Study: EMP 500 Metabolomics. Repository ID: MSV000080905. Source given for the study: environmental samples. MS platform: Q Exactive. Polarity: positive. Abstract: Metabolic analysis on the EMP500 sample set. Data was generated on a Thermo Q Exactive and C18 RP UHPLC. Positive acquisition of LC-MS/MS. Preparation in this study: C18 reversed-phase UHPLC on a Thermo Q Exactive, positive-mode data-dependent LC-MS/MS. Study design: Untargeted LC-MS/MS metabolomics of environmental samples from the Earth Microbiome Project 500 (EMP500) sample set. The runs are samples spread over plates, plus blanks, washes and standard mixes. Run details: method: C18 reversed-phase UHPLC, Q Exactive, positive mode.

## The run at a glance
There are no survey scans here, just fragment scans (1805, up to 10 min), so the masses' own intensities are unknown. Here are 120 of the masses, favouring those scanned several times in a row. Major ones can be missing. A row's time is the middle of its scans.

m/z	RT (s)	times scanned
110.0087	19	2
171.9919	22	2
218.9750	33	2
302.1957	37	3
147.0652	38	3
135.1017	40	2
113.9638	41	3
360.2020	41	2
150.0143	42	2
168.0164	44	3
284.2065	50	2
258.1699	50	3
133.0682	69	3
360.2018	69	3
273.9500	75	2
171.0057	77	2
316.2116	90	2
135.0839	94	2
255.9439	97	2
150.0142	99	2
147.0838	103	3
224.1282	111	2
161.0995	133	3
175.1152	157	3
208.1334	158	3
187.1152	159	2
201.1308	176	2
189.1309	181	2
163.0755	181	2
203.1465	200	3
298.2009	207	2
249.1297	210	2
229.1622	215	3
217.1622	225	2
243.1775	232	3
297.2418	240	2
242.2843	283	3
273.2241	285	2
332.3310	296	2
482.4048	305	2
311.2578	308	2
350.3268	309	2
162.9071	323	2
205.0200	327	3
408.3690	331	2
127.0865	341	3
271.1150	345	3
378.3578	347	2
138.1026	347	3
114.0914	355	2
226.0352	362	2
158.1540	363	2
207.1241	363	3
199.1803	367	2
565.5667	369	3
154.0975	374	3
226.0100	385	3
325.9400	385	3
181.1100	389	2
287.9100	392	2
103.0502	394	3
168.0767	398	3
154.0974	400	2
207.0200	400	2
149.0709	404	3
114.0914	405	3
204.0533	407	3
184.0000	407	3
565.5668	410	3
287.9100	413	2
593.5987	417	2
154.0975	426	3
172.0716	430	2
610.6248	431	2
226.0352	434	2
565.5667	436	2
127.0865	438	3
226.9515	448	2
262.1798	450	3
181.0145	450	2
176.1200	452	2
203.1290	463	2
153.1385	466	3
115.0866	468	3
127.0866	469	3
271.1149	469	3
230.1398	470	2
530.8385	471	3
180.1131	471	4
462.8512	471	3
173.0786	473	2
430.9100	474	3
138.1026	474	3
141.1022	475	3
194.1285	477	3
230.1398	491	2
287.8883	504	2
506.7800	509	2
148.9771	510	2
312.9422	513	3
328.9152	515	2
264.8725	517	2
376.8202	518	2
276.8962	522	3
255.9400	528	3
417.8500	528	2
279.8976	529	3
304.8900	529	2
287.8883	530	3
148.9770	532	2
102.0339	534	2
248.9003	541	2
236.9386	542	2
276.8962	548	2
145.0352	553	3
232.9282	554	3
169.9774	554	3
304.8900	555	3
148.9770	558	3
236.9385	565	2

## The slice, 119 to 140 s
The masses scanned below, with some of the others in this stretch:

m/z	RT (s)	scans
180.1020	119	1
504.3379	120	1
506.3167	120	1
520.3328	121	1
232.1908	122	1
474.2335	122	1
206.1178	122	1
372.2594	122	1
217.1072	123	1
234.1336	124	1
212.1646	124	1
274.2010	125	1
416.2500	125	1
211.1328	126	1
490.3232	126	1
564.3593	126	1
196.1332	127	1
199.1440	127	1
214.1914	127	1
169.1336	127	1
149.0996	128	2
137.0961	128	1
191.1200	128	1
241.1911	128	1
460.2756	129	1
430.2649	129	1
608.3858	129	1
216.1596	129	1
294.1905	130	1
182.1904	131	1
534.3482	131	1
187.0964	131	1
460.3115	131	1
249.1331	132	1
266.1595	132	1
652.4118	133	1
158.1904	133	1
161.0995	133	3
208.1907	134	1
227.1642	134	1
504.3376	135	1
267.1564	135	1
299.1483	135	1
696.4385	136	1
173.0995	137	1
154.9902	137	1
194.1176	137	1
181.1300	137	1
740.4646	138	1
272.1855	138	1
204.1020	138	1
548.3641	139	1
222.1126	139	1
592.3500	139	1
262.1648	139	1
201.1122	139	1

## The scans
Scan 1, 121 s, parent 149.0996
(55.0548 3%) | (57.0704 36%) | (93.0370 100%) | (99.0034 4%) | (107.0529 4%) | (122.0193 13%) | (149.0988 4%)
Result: C7H17OS+; most likely C7H16OS as [M+H]+. No structure assigned. Estimated probability 0.96.
Fragment ions:
57.0704 = C4H9+
93.0370 = C3H9OS+
149.0988 = C7H17OS+ precursor

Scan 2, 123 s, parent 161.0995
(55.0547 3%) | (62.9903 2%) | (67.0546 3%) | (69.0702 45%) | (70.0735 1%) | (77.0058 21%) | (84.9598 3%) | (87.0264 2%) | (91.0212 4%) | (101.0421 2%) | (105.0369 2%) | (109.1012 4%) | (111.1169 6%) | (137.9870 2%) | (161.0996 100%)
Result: C8H17OS+; most likely C8H16OS as [M+H]+. No structure assigned. Estimated probability 0.85.
Fragment ions:
55.0547 = C4H7+
62.9903 = CH3OS+
67.0546 = C5H7+
69.0702 = C5H9+
77.0058 = C2H5OS+
87.0264 = C4H7S+
91.0212 = C3H7OS+
101.0421 = C5H9S+
109.1012 = C8H13+
111.1169 = C8H15+
161.0996 = C8H17OS+ precursor
Candidates for C8H16OS [M+H]+, with the chance of each:
0.22 1-sulfinyloctane, CCCCCCCC=S=O
0.04 3-butyl-1-oxido-2,3,4,5-tetrahydrothiophen-1-ium, CCCCC1CC[S+]([O-])C1
0.04 2,4,6-trimethylthiane 1-oxide, CC1CC(C)S(=O)C(C)C1
0.70 something else

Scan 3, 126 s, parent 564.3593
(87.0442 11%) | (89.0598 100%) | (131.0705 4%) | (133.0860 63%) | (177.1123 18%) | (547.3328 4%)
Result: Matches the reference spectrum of dodecaethylene glycol. Formula C24H50O13, ion [M+NH4]+, structure O(CCOCCO)CCOCCOCCOCCOCCOCCOCCOCCOCCOCCO. Belongs to Organic oxygen compounds > Organooxygen compounds.
Fragment ions:
87.0442 = C4H7O2+
89.0598 = C4H9O2+ (*CCOCCO)
131.0705 = C6H11O3+
133.0860 = C6H13O3+ (*CCOCCOCCO)
177.1123 = C8H17O4+ (*CCOCCOCCOCCO)
547.3328 = C24H51O13+

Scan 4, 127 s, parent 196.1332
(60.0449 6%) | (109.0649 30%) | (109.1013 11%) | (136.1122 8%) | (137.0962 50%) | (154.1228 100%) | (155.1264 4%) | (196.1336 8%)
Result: The ion is C11H18NO2+. Estimated probability 1.00.
Fragment ions:
60.0449 = C2H6NO+
109.0649 = C7H9O+
109.1013 = C8H13+
136.1122 = C9H14N+
137.0962 = C9H13O+
154.1228 = C9H16NO+
196.1336 = C11H18NO2+ precursor

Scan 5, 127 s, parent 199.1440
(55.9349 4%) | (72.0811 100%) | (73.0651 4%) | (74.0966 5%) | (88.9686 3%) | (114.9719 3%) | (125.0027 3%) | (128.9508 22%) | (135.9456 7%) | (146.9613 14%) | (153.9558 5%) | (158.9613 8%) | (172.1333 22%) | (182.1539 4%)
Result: Best ion formula, uncertain: C10H19N2O2+. Estimated probability 0.51.
Fragment ions:
72.0811 = C4H10N+
74.0966 = C4H12N+
172.1333 = C9H18NO2+

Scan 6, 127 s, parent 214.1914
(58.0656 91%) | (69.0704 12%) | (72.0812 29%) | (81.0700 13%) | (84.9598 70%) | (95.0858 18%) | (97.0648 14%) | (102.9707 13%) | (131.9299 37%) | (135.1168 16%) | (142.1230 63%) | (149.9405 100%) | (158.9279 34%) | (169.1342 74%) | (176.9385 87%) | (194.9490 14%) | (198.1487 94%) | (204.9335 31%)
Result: Mass differences fit C2H7N to 169.1342. Fragments with one fitting formula: 169.1342 C9H17N2O+, 142.1230 C8H16NO+, 95.0858 C7H11+, 81.0700 C6H9+, 72.0812 C4H10N+, 69.0704 C5H9+, 58.0656 C3H8N+.

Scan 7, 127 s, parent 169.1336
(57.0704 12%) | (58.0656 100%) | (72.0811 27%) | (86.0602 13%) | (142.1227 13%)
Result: The ion is C9H17N2O+. Estimated probability 1.00.
Fragment ions:
57.0704 = C4H9+
58.0656 = C3H8N+
72.0811 = C4H10N+
86.0602 = C4H8NO+
142.1227 = C8H16NO+

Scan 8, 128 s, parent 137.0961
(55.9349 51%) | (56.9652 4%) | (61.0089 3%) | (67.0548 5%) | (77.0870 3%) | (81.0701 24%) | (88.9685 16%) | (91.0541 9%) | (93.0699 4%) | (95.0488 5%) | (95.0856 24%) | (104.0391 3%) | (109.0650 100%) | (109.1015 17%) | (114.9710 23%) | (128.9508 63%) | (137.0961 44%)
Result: The ion is C9H13O+. Estimated probability 1.00.
Fragment ions:
67.0548 = C5H7+
81.0701 = C6H9+
91.0541 = C7H7+
93.0699 = C7H9+
95.0488 = C6H7O+
95.0856 = C7H11+
109.0650 = C7H9O+
109.1015 = C8H13+
137.0961 = C9H13O+ precursor

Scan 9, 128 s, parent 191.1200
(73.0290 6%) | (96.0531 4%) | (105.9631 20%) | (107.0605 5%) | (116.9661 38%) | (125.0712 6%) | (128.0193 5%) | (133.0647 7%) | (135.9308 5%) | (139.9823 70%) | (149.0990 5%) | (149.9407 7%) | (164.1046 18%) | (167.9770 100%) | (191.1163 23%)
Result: Fragments with one fitting formula: 125.0712 C6H9N2O+, 107.0605 C6H7N2+.

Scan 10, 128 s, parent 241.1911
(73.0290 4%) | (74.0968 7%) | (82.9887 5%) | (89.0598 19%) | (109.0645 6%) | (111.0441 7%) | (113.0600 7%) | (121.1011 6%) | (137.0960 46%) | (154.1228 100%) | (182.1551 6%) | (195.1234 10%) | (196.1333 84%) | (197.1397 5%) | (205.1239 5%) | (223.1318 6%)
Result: C13H25N2O2+; most likely C13H24N2O2 as [M+H]+. No structure assigned. Estimated probability 0.80.
Fragment ions:
73.0290 = C3H5O2+
74.0968 = C4H12N+
109.0645 = C7H9O+
111.0441 = C6H7O2+
113.0600 = C6H9O2+
121.1011 = C9H13+
137.0960 = C9H13O+
154.1228 = C9H16NO+
182.1551 = C11H20NO+
196.1333 = C11H18NO2+

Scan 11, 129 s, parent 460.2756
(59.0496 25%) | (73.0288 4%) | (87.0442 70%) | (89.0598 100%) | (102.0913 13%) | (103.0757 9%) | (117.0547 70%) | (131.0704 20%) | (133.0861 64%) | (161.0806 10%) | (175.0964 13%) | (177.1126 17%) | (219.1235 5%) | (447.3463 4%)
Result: C19H42NO11+; most likely C19H38O11 as [M+NH4]+. No structure assigned. Estimated probability 0.80.
Fragment ions:
59.0496 = C3H7O+
73.0288 = C3H5O2+
87.0442 = C4H7O2+
89.0598 = C4H9O2+
103.0757 = C5H11O2+
117.0547 = C5H9O3+
131.0704 = C6H11O3+
133.0861 = C6H13O3+
161.0806 = C7H13O4+
175.0964 = C8H15O4+
177.1126 = C8H17O4+
219.1235 = C10H19O5+
Candidates for C19H38O11 [M+NH4]+, with the chance of each:
0.48 O=C(O)CCOCCOCCOCCOCCOCCOCCOCCOCCO
0.13 COC(=O)COCCOCCOCCOCCOCCOCCOCCOCCO
0.39 something else

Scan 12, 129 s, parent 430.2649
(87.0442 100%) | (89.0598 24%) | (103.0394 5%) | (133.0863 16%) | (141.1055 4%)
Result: C18H40NO10+; most likely C18H36O10 as [M+NH4]+. No structure assigned. Estimated probability 0.99.
Fragment ions:
87.0442 = C4H7O2+
89.0598 = C4H9O2+
103.0394 = C4H7O3+
133.0863 = C6H13O3+
Candidates for C18H36O10 [M+NH4]+, with the chance of each:
0.19 CC(=O)OCCOCCOCCOCCOCCOCCOCCOCCO (in silico)
0.04 OCCOCCOCCOC=COCCOCCOCCOCCOCCO
0.77 something else

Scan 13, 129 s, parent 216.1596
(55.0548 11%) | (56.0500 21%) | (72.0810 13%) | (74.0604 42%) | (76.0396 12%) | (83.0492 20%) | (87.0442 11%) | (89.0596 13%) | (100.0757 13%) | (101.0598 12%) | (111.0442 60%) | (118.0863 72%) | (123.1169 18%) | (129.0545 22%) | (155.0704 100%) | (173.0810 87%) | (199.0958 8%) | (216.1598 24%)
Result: C11H22NO3+; most likely C11H21NO3 as [M+H]+. No structure assigned. Estimated probability 0.92.
Fragment ions:
55.0548 = C4H7+
56.0500 = C3H6N+
72.0810 = C4H10N+
74.0604 = C3H8NO+
76.0396 = C2H6NO2+
83.0492 = C5H7O+
87.0442 = C4H7O2+
100.0757 = C5H10NO+
101.0598 = C5H9O2+
111.0442 = C6H7O2+
118.0863 = C5H12NO2+
123.1169 = C9H15+
129.0545 = C6H9O3+
216.1598 = C11H22NO3+ precursor

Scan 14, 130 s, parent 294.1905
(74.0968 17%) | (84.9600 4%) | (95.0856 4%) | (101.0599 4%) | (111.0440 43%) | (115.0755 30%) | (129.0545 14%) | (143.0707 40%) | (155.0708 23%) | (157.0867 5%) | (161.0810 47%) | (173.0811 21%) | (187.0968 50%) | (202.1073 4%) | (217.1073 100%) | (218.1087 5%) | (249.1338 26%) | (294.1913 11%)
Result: C13H28NO6+; most likely C13H24O6 as [M+NH4]+. No structure assigned. Estimated probability 0.80.
Fragment ions:
101.0599 = C5H9O2+
111.0440 = C6H7O2+
115.0755 = C6H11O2+
129.0545 = C6H9O3+
143.0707 = C7H11O3+
155.0708 = C8H11O3+
157.0867 = C8H13O3+
161.0810 = C7H13O4+
217.1073 = C10H17O5+
249.1338 = C11H21O6+
294.1913 = C13H28NO6+ precursor

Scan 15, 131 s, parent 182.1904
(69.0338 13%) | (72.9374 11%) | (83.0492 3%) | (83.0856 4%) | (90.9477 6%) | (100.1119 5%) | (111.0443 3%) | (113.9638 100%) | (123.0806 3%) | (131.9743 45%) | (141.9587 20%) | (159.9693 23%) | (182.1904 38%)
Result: The ion is C12H24N+. Some main peaks are unassigned, so the spectrum may be mixed.

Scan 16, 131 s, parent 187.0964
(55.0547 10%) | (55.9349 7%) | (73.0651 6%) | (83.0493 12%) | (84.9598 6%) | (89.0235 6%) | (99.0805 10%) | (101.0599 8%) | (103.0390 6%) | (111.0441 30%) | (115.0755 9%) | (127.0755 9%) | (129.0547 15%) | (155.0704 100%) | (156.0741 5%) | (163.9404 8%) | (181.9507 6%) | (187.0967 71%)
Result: C9H15O4+; most likely C9H14O4 as [M+H]+. No structure assigned. Estimated probability 0.72.
Fragment ions:
55.0547 = C4H7+
73.0651 = C4H9O+
83.0493 = C5H7O+
89.0235 = C3H5O3+
99.0805 = C6H11O+
101.0599 = C5H9O2+
103.0390 = C4H7O3+
111.0441 = C6H7O2+
115.0755 = C6H11O2+
127.0755 = C7H11O2+
129.0547 = C6H9O3+
155.0704 = C8H11O3+
187.0967 = C9H15O4+ precursor

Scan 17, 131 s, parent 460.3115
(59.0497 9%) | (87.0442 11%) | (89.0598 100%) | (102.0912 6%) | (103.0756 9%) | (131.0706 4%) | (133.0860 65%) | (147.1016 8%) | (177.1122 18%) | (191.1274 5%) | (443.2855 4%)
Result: C20H46NO10+; most likely C20H42O10 as [M+NH4]+. No structure assigned. Estimated probability 0.97. Class: Organooxygen compounds.
Fragment ions:
59.0497 = C3H7O+
87.0442 = C4H7O2+
89.0598 = C4H9O2+
103.0756 = C5H11O2+
133.0860 = C6H13O3+
147.1016 = C7H15O3+
177.1122 = C8H17O4+
191.1274 = C9H19O4+
443.2855 = C20H43O10+

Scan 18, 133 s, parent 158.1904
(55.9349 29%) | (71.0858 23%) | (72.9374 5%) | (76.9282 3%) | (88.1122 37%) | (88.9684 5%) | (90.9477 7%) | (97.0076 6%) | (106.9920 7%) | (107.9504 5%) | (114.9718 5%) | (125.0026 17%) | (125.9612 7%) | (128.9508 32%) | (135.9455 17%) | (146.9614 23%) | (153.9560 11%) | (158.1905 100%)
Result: The ion is C10H24N+.

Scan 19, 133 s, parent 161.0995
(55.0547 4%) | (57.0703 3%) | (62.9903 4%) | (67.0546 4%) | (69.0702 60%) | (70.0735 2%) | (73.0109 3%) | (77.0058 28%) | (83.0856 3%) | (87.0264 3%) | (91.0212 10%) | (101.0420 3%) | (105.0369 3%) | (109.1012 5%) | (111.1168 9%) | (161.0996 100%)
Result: C8H17OS+; most likely C8H16OS as [M+H]+. No structure assigned. Estimated probability 0.85.
Fragment ions:
55.0547 = C4H7+
57.0703 = C4H9+
62.9903 = CH3OS+
67.0546 = C5H7+
69.0702 = C5H9+
73.0109 = C3H5S+
77.0058 = C2H5OS+
83.0856 = C6H11+
87.0264 = C4H7S+
91.0212 = C3H7OS+
101.0420 = C5H9S+
105.0369 = C4H9OS+
109.1012 = C8H13+
111.1168 = C8H15+
161.0996 = C8H17OS+ precursor
Candidates for C8H16OS [M+H]+, with the chance of each:
0.22 1-sulfinyloctane, CCCCCCCC=S=O
0.04 3-butyl-1-oxido-2,3,4,5-tetrahydrothiophen-1-ium, CCCCC1CC[S+]([O-])C1
0.04 2,4,6-trimethylthiane 1-oxide, CC1CC(C)S(=O)C(C)C1
0.70 something else

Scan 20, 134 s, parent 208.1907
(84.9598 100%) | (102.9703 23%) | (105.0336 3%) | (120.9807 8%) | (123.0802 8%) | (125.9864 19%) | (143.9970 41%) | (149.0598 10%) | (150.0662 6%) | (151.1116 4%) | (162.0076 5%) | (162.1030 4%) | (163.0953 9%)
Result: Best ion formula, uncertain: C10H26NO3+. This spectrum alone may not be enough to confirm it. Some main peaks are unassigned, so the spectrum may be mixed.

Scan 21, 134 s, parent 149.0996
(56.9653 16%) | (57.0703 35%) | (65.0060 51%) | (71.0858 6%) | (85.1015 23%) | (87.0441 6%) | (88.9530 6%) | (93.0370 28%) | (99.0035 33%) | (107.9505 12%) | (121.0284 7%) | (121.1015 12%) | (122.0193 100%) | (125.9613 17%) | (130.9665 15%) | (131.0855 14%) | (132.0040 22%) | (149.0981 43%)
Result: Best ion formula, uncertain: C7H17OS+.

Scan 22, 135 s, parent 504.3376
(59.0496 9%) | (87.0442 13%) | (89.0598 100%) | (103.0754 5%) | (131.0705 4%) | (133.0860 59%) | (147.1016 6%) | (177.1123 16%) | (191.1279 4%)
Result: [M+NH4]+ of C22H46O11; best candidate, uncertain: CCOCCOCCOCCOCCOCCOCCOCCOCCOCCOCCO. Estimated probability 0.62. Class: Organooxygen compounds.
Fragment ions:
59.0496 = C3H7O+
87.0442 = C4H7O2+
89.0598 = C4H9O2+
103.0754 = C5H11O2+
133.0860 = C6H13O3+
147.1016 = C7H15O3+
177.1123 = C8H17O4+
Candidates for C22H46O11 [M+NH4]+, with the chance of each:
0.62 CCOCCOCCOCCOCCOCCOCCOCCOCCOCCOCCO
0.03 OCCOCCOCCOCCOCCCCOCCOCCOCCOCCOCCO
0.35 something else

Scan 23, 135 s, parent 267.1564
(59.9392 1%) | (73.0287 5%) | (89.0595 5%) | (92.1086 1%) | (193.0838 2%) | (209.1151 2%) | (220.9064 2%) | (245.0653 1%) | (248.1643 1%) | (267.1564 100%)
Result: Best ion formula, uncertain: C13H24NaO4+. Estimated probability 0.72.
Fragment ions:
73.0287 = C3H5O2+
89.0595 = C4H9O2+
193.0838 = C9H14NaO3+
209.1151 = C10H18NaO3+
267.1564 = C13H24NaO4+ precursor
Candidates for C13H24O4 [M+Na]+, with the chance of each:
0.20 2-[7-(1,3-dioxolan-2-yl)heptan-2-yl]-1,3-dioxolane, CC(CCCCCC1OCCO1)C1OCCO1
0.06 2-[7-(1,3-dioxolan-2-yl)heptyl]-1,3-dioxolane, C(CCCC1OCCO1)CCCC1OCCO1
0.03 (4-hexan-3-yloxy-3-hydroxybutan-2-yl) prop-2-enoate, C=CC(=O)OC(C)C(O)COC(CC)CCC
0.71 something else

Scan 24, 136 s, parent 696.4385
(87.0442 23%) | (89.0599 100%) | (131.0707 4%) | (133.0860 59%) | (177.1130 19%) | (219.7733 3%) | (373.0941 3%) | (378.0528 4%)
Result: [M+NH4]+ of C30H62O16, probably HO-PEG15-OH, OCCOCCOCCOCCOCCOCCOCCOCCOCCOCCOCCOCCOCCOCCOCCO. Estimated probability 0.89. Class: Organooxygen compounds.
Fragment ions:
87.0442 = C4H7O2+
89.0599 = C4H9O2+ (*CCOCCO)
133.0860 = C6H13O3+ (*CCOCCOCCO)
177.1130 = C8H17O4+ (*CCOCCOCCOCCO)
Candidates for C30H62O16 [M+NH4]+, with the chance of each:
0.89 HO-PEG15-OH, OCCOCCOCCOCCOCCOCCOCCOCCOCCOCCOCCOCCOCCOCCOCCO
0.11 something else

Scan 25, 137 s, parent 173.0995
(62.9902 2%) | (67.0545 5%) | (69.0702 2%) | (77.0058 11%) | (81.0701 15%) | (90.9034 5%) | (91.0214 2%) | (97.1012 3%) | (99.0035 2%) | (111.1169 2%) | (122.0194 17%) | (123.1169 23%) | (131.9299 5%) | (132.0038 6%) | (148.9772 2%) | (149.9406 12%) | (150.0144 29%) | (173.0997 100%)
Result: Best ion formula, uncertain: C9H17OS+. This scan alone may not settle the call.

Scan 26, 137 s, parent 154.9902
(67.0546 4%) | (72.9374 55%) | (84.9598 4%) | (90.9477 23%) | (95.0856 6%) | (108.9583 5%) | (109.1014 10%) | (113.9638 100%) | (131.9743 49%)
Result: Reads as inorganic or metal-containing ion. Estimated probability 0.80.

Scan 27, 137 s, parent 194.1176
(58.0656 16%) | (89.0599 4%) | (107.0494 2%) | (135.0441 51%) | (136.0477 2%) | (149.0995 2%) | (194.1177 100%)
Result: C11H16NO2+; most likely C11H16NO2 as [M]+. No structure assigned. Estimated probability 0.87.
Fragment ions:
58.0656 = C3H8N+
107.0494 = C7H7O+
135.0441 = C8H7O2+
194.1177 = C11H16NO2+ precursor
Candidates for C11H16NO2 [M]+, with the chance of each:
0.57 (4-carboxyphenyl)methyl-trimethylazanium, C[N+](C)(C)Cc1ccc(C(=O)O)cc1
0.06 (3-carboxyphenyl)methyl-trimethylazanium, C[N+](C)(C)Cc1cccc(C(=O)O)c1
0.37 something else

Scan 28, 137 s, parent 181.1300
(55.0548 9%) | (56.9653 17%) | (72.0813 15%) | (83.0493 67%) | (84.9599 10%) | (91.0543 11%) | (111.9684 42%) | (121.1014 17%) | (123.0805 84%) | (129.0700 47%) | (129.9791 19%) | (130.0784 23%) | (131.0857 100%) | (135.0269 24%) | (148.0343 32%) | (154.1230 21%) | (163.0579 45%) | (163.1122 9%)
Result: Fragments with one fitting formula: 72.0813 C4H10N+, 55.0548 C4H7+.

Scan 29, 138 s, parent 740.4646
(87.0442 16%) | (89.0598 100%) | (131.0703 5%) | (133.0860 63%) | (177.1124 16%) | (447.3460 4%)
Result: [M+NH4]+ of C32H66O17, probably HO-PEG16-OH, OCCOCCOCCOCCOCCOCCOCCOCCOCCOCCOCCOCCOCCOCCOCCOCCO. Estimated probability 0.84. Class: Organooxygen compounds.
Fragment ions:
87.0442 = C4H7O2+
89.0598 = C4H9O2+ (*CCOCCO)
131.0703 = C6H11O3+
133.0860 = C6H13O3+ (*CCOCCOCCO)
177.1124 = C8H17O4+ (*CCOCCOCCOCCO)
Candidates for C32H66O17 [M+NH4]+, with the chance of each:
0.84 HO-PEG16-OH, OCCOCCOCCOCCOCCOCCOCCOCCOCCOCCOCCOCCOCCOCCOCCOCCO
0.16 something else

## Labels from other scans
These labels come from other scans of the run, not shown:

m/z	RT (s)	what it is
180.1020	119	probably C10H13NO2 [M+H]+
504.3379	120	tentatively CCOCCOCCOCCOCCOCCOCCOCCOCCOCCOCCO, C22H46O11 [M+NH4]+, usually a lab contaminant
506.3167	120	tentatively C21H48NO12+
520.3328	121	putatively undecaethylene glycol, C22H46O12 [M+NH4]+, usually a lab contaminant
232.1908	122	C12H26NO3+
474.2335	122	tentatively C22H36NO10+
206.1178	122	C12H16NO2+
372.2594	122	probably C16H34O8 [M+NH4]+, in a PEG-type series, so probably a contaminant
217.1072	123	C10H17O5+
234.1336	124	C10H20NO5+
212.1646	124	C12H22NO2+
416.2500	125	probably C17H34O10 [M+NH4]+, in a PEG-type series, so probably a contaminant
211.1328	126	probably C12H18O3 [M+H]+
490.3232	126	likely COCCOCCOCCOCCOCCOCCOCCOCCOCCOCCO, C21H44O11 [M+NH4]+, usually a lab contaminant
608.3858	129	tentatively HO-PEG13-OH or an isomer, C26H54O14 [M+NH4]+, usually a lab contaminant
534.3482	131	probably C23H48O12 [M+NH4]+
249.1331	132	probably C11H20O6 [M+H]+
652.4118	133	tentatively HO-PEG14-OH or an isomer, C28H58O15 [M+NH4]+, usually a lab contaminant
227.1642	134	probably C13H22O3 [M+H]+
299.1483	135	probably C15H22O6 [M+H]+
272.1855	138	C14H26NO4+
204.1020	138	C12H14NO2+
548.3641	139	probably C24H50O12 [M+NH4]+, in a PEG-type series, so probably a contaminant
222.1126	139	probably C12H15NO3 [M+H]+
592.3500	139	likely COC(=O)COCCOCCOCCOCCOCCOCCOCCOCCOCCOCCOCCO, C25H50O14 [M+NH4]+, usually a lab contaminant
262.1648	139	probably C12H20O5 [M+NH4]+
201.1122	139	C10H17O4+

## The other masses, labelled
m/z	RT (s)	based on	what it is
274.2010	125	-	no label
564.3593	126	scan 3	putatively dodecaethylene glycol, C24H50O13 [M+NH4]+, usually a lab contaminant
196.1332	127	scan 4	C11H18NO2+
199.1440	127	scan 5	tentatively C10H19N2O2+
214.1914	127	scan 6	no label
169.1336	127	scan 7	C9H17N2O+
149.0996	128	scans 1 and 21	probably C7H16OS [M+H]+
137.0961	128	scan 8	C9H13O+
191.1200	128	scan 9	no label
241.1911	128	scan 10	probably C13H24N2O2 [M+H]+
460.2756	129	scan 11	probably C19H38O11 [M+NH4]+, in a PEG-type series, so probably a contaminant
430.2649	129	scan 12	probably C18H36O10 [M+NH4]+
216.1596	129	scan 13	probably C11H21NO3 [M+H]+
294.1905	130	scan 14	probably C13H24O6 [M+NH4]+
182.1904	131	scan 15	probably C12H24N+ (the spectrum may be mixed)
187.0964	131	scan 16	probably C9H14O4 [M+H]+
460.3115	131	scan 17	probably C20H42O10 [M+NH4]+, in a PEG-type series, so probably a contaminant
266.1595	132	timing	probably [M+NH4]+ of the molecule that gives 249.1331 (C11H20O6)
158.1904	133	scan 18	probably C10H24N+
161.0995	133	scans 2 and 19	probably C8H16OS [M+H]+
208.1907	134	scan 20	tentatively C10H26NO3+ (the spectrum may be mixed)
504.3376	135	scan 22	tentatively CCOCCOCCOCCOCCOCCOCCOCCOCCOCCOCCO, C22H46O11 [M+NH4]+, usually a lab contaminant
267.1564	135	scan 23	tentatively C13H24NaO4+
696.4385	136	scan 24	likely HO-PEG15-OH, C30H62O16 [M+NH4]+, usually a lab contaminant
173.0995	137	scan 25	tentatively C9H17OS+
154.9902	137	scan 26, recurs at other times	probably an inorganic or metal-containing ion (perhaps background, or a peak's tail)
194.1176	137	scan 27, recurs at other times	probably C11H16NO2 [M]+ (perhaps background, or a peak's tail)
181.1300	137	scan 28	no label
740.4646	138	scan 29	likely HO-PEG16-OH, C32H66O17 [M+NH4]+, usually a lab contaminant

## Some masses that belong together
- At 132 s, 2 masses probably come from one molecule, C11H20O6: 249.1331 [M+H]+ and 266.1595 [M+NH4]+.